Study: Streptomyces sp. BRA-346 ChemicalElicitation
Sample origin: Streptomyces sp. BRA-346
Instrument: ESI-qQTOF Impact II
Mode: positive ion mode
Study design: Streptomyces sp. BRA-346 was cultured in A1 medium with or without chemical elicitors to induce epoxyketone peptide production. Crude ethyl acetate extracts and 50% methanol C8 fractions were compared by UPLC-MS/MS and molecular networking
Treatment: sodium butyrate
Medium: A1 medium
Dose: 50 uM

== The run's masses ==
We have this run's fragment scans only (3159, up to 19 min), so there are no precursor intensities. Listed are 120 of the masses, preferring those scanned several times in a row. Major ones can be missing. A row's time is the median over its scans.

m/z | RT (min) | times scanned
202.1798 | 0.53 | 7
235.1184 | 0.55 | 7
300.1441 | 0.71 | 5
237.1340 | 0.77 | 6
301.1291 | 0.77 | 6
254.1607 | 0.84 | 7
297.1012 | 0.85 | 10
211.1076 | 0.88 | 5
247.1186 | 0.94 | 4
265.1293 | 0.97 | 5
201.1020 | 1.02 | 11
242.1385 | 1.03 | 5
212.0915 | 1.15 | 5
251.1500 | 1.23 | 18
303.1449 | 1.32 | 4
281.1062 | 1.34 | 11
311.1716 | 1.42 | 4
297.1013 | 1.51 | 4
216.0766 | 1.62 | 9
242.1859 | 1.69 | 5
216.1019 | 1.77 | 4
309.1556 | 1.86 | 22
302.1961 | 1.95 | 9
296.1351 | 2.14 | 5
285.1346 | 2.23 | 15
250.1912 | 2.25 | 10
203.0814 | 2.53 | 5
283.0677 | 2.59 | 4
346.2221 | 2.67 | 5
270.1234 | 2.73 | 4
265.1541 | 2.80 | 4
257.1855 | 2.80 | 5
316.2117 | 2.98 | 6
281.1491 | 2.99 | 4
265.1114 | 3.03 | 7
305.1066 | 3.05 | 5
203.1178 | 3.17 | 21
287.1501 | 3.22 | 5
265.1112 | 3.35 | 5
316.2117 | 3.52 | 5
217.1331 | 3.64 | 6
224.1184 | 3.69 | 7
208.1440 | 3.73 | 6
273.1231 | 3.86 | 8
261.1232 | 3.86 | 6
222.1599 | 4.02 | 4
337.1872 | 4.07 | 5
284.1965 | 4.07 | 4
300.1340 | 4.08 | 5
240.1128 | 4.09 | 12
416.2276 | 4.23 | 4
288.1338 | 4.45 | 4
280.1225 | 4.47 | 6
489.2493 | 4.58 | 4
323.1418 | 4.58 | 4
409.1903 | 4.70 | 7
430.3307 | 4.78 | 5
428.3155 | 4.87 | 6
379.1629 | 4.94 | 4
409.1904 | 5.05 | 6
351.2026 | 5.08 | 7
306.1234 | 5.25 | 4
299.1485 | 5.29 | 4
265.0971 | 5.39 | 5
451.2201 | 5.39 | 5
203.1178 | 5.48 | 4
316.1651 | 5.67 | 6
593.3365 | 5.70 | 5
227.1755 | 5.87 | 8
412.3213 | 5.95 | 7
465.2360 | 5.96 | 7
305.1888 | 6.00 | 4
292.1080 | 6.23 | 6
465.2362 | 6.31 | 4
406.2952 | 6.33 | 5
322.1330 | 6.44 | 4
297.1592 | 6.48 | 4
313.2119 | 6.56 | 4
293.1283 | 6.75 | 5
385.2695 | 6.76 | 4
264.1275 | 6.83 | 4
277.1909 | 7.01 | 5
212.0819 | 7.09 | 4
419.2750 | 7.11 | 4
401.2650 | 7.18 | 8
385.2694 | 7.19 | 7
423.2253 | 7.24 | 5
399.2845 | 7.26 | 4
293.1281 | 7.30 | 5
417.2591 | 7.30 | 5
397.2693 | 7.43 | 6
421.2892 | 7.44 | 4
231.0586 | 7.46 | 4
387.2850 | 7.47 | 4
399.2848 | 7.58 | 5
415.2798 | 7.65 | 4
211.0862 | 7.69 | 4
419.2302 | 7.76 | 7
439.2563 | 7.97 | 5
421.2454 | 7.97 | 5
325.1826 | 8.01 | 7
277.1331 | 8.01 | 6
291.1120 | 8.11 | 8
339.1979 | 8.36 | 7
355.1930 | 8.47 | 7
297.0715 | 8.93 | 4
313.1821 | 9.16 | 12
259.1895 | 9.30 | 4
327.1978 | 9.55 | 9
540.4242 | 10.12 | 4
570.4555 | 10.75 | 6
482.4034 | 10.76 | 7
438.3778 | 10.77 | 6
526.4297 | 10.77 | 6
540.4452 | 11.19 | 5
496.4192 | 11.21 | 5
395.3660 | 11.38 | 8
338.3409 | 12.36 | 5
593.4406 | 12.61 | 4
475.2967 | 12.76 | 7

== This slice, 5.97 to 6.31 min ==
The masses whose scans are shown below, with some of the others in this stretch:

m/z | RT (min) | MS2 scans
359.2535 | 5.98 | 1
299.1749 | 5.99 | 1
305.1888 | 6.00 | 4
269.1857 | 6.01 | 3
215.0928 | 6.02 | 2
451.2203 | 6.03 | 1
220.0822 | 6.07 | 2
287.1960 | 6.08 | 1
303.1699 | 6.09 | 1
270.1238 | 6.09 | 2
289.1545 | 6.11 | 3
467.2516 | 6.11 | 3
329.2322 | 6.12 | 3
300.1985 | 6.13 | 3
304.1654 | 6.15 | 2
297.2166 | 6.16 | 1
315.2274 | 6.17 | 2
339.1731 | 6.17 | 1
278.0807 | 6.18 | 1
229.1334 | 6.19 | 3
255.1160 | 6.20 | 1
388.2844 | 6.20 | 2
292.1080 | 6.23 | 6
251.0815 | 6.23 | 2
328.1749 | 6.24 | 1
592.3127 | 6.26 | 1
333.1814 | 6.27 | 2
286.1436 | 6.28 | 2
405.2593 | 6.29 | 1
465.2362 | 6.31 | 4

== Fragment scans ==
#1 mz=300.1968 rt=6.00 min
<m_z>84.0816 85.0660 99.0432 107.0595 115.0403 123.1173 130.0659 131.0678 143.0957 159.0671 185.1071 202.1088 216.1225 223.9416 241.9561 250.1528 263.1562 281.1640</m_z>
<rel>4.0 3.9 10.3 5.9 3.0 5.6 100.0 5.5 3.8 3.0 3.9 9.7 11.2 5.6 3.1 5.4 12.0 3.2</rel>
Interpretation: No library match. Ranked ion formulas (unconfirmed): C19H26NO2+, score 0.27. Small ions: 130.0659 C9H8N+, 123.1173 C9H15+. Commonly read as 130.0659 (indole methylene), though other structures fit.

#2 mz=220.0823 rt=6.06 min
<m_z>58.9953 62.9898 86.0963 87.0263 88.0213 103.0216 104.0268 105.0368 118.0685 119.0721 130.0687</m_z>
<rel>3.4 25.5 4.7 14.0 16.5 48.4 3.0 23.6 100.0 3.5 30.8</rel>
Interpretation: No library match. Ranked ion formulas (unconfirmed): C9H18NOS2+, score 0.87. Top candidate: [M+H]+ of C9H17NOS2. Assuming C9H18NOS2+: fragment formulas: 130.0687 C6H12NS+, 118.0685 C5H12NS+, 103.0216 C4H7OS+, 62.9898 CH3OS+.

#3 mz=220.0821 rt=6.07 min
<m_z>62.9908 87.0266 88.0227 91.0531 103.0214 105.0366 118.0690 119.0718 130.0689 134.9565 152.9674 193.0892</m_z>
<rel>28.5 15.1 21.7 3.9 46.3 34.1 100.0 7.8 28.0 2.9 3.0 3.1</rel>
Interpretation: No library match. Ranked ion formulas (unconfirmed): C9H18NOS2+, score 0.75. Top candidate: [M+H]+ of C9H17NOS2.

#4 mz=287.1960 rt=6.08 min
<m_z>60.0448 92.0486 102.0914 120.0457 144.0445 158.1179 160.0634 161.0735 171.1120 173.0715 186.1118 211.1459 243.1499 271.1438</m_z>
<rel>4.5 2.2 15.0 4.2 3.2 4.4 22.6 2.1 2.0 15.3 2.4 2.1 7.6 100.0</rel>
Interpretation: Ion formula probably C14H27N2O4+. This ion alone may not settle the call. Much of the strong signal is not assigned to this ion.

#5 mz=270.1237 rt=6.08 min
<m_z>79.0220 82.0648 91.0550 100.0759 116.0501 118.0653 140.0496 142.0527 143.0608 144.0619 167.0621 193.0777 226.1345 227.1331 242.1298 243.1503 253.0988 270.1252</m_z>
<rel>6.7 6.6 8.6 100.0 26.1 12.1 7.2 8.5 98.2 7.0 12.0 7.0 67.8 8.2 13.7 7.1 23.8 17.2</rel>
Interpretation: The ion is C15H16N3O2+.

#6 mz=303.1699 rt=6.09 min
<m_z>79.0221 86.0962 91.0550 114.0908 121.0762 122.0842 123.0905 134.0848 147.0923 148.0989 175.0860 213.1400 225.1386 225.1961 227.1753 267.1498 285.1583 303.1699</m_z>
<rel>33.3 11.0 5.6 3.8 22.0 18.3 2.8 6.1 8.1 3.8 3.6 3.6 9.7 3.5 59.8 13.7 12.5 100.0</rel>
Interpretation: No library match. Formula: undetermined. Mass differences fit 2 H2O to 267.1498. Small ions: 121.0762 C7H9N2+, 91.0550 C7H7+, 86.0962 C5H12N+. Commonly read as 86.0962 (leucine or isoleucine immonium), though other structures fit.

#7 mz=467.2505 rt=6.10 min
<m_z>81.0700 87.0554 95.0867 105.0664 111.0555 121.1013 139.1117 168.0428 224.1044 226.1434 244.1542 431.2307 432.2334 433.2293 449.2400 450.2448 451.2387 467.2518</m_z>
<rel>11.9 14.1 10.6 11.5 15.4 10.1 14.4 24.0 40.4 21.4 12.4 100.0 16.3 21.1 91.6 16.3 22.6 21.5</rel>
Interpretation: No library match. Formula: undetermined. Mass differences fit H2O to 449.2400, 2 H2O to 431.2307. Small ions: 121.1013 C9H13+, 111.0555 C5H7N2O+, 87.0554 C3H7N2O+, 81.0700 C6H9+.

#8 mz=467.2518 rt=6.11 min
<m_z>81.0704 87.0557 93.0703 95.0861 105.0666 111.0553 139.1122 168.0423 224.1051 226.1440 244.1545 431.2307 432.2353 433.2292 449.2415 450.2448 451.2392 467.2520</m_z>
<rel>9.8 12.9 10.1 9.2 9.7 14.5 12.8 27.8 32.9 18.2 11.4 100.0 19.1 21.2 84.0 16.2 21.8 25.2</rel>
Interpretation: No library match. Formula: undetermined. Mass differences fit H2O to 449.2415, 2 H2O to 431.2307. Small ions: 139.1122 C9H15O+, 111.0553 C5H7N2O+, 93.0703 C7H9+, 87.0557 C3H7N2O+, 81.0704 C6H9+.

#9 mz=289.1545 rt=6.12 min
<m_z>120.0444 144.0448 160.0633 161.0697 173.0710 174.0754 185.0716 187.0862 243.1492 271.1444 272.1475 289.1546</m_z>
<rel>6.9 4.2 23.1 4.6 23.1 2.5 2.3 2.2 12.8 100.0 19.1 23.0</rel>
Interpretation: Assigned product ions: 271.1444 C16H19N2O2+, 243.1492 C15H19N2O+, 173.0710 C10H9N2O+, 144.0448 C9H6NO+, 120.0444 C7H6NO+. Ion C16H21N2O3+, likely [M+H]+ of C16H20N2O3; structure open. Class: Diazanaphthalenes.
Possible structures for C16H20N2O3 [M+H]+ (probability): O=C(O)CCCCCCCc1nc(=O)c2ccccc2[nH]1 (in silico) 0.14; something else 0.86

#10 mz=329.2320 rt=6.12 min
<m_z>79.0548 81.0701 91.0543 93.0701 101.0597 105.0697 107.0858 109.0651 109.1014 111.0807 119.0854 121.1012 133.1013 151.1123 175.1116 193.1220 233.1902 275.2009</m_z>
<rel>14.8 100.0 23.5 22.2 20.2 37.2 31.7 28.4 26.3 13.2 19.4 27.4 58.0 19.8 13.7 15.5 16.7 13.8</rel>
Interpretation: The ion is C18H33O5+. This ion alone may not settle the call.

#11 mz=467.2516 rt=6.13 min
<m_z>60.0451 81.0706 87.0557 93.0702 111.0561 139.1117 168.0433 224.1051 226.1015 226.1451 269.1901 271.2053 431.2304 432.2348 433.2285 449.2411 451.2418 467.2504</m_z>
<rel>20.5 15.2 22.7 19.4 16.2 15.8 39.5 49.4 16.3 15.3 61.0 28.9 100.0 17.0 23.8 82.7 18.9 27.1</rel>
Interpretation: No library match. Formula: undetermined. Mass differences fit H2O to 449.2411, 2 H2O to 431.2304. Small ions: 139.1117 C9H15O+, 111.0561 C5H7N2O+, 93.0702 C7H9+, 87.0557 C3H7N2O+, 60.0451 C2H6NO+.

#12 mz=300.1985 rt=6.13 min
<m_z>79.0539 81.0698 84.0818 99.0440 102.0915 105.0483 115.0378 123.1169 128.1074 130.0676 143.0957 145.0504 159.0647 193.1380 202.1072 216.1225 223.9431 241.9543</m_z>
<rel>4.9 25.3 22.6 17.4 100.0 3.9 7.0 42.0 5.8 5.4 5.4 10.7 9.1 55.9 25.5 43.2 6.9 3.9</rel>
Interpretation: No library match. Formula: undetermined. Small ions: 128.1074 C7H14NO+, 123.1169 C9H15+, 102.0915 C5H12NO+, 81.0698 C6H9+.

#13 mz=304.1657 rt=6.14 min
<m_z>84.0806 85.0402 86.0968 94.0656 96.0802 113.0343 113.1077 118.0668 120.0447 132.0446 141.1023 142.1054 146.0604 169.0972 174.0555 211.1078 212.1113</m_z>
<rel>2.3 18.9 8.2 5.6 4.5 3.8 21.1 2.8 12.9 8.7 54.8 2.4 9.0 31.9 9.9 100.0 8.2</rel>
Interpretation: Ion C16H22N3O3+, likely [M+H]+ of C16H21N3O3; structure open. Class: Carboxylic acids and derivatives.
Possible structures for C16H21N3O3 [M+H]+ (probability): CC(C)CC1NC(=O)C(CC(=O)Nc2ccccc2)NC1=O (in silico) 0.16; something else 0.84

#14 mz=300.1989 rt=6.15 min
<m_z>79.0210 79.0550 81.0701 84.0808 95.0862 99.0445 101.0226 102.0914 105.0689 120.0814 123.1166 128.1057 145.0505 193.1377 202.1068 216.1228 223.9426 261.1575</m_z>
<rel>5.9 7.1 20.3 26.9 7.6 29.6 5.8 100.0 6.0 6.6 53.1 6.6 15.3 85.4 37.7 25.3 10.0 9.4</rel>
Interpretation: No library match. Formula: undetermined. Small ions: 123.1166 C9H15+, 102.0914 C5H12NO+, 99.0445 C5H7O2+, 84.0808 C5H10N+, 81.0701 C6H9+. Commonly read as 84.0808 (lysine or pipecolate immonium), though other structures fit.

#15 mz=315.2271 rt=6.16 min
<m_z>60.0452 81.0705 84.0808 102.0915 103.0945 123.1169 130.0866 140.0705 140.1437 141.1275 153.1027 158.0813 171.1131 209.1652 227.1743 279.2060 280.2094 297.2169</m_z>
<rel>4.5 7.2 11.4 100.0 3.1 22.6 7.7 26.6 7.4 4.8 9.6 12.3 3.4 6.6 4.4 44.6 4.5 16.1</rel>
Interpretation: Ion C16H31N2O4+, likely [M+H]+ of C16H30N2O4; structure open. Class: Carboxylic acids and derivatives.

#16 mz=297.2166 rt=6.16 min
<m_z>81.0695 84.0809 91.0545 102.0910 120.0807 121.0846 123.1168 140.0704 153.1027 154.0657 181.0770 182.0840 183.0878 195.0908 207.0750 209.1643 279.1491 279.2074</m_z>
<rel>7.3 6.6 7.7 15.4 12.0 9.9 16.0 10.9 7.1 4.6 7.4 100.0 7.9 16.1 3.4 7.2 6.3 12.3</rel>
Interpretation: Comes out with scan 15, and the two masses fit one molecule, C16H30N2O4, as [M+H]+ there and [M+H-H2O]+ here. So this ion is probably C16H29N2O3+.

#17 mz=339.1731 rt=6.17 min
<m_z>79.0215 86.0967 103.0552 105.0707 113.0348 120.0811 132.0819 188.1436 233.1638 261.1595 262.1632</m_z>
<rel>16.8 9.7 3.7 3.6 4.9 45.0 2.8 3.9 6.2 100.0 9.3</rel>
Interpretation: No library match. Ranked ion formulas (unconfirmed): C17H27N2O3S+, score 0.79. Top candidate: [M+H]+ of C17H26N2O3S. Small ions: 120.0811 C8H10N+, 86.0967 C5H12N+. Commonly read as 120.0811 (phenylalanine immonium), though other structures fit.

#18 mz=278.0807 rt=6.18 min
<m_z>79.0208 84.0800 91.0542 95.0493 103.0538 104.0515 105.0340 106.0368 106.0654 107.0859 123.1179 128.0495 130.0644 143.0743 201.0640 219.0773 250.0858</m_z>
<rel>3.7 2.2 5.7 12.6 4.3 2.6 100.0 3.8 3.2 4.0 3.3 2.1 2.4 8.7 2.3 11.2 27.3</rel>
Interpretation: Ion formula probably C17H12NO3+.
Possible structures for C17H11NO3 [M+H]+ (probability): O=C(NC1=CC(=O)c2ccccc2C1=O)c1ccccc1 0.16; something else 0.84

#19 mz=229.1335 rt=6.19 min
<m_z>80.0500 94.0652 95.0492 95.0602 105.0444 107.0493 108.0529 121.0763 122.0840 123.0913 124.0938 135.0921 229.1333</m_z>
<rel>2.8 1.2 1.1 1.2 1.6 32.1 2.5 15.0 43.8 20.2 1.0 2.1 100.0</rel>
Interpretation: Ion C14H17N2O+, likely [M+H]+ of C14H16N2O; structure open.

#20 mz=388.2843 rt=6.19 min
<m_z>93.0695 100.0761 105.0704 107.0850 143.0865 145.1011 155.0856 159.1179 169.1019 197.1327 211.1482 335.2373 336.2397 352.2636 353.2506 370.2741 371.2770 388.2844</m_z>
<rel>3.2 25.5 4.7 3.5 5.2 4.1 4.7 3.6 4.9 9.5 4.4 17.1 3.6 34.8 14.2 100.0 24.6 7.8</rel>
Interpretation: The ion is C24H38NO3+. Class: Steroids and steroid derivatives.

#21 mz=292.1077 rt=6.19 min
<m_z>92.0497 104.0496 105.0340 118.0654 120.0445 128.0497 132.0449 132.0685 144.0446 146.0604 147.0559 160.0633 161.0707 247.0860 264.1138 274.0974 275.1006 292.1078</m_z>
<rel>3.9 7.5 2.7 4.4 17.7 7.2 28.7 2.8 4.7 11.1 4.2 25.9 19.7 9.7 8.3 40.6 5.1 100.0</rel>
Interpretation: Fragments: 274.0974 C17H12N3O+, 161.0707 C9H9N2O+, 132.0449 C8H6NO+. The ion is C17H14N3O2+.

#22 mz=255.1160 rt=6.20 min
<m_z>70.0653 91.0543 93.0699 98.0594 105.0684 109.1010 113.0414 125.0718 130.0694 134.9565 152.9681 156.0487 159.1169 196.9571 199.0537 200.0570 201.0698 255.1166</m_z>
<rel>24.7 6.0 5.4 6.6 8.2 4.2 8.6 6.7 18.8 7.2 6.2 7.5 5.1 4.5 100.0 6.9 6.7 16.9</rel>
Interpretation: The ion is C12H19N2O2S+.

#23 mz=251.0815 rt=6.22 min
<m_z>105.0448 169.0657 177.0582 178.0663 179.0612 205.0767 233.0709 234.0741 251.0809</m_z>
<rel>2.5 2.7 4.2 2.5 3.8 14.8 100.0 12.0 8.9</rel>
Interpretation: Fragment formulas: 233.0709 C15H9N2O+, 205.0767 C14H9N2+. Ion C15H11N2O2+, likely [M+H]+ of C15H10N2O2; structure open. Class: Diazanaphthalenes.
Possible structures for C15H10N2O2 [M+H]+ (probability): 2-quinoxalin-2-ylbenzoic acid, O=C(O)c1ccccc1-c1cnc2ccccc2n1 0.24; 3-phenylquinoxaline-5-carboxylic acid, O=C(O)c1cccc2ncc(-c3ccccc3)nc12 0.05; 2-quinazolin-2-ylbenzoic acid, O=C(O)c1ccccc1-c1ncc2ccccc2n1 0.03; something else 0.68

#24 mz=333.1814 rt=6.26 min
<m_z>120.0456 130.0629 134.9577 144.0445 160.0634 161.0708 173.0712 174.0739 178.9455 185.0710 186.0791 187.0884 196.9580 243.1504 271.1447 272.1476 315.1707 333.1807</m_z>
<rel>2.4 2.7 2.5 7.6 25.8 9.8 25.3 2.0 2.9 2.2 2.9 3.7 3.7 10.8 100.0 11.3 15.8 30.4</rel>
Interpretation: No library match. Ranked ion formulas (unconfirmed): C18H25N2O4+, score 0.44. Mass differences fit H2O to 315.1707.

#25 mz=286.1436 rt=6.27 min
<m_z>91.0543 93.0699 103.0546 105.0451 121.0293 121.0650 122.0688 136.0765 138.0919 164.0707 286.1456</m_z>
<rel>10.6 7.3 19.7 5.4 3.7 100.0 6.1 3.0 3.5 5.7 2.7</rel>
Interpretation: The ion is C17H20NO3+.

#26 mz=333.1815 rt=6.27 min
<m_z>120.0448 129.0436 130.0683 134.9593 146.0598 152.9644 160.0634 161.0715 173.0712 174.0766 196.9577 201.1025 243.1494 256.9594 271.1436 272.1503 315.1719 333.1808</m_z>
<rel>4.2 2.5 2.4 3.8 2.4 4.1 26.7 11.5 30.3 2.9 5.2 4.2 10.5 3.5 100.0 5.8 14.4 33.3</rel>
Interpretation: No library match. Ranked ion formulas (unconfirmed): C18H25N2O4+, score 0.50. Mass differences fit H2O to 315.1719.

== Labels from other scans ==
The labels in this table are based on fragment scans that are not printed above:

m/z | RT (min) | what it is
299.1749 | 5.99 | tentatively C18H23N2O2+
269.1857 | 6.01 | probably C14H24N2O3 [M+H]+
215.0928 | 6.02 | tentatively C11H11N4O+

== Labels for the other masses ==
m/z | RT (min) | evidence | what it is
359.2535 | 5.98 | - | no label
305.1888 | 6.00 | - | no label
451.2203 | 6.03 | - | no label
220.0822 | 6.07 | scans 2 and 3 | no label
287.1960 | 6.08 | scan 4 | tentatively C14H27N2O4+ (the spectrum may be mixed)
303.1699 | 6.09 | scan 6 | no label
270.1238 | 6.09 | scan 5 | C15H16N3O2+
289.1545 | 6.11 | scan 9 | probably C16H20N2O3 [M+H]+
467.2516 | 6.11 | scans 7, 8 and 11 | no label
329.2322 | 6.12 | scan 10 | probably C18H33O5+
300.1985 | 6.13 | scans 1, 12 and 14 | no label
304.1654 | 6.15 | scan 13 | probably C16H21N3O3 [M+H]+
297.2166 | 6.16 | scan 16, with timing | probably [M+H-H2O]+ of the molecule that gives 315.2274 (C16H30N2O4)
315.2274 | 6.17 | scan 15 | probably C16H30N2O4 [M+H]+
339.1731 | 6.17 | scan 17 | no label
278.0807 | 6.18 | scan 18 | tentatively C17H12NO3+
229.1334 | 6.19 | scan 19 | probably C14H16N2O [M+H]+
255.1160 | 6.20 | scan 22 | C12H19N2O2S+
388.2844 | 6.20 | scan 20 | C24H38NO3+
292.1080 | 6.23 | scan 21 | C17H14N3O2+
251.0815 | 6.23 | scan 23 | probably C15H10N2O2 [M+H]+
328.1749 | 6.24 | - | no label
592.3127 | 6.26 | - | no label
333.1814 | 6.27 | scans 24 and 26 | no label
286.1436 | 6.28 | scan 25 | C17H20NO3+
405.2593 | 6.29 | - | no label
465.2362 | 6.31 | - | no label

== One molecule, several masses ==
- At 6.17 min, 2 masses probably come from one molecule, C16H30N2O4: 315.2274 [M+H]+ and 297.2166 [M+H-H2O]+.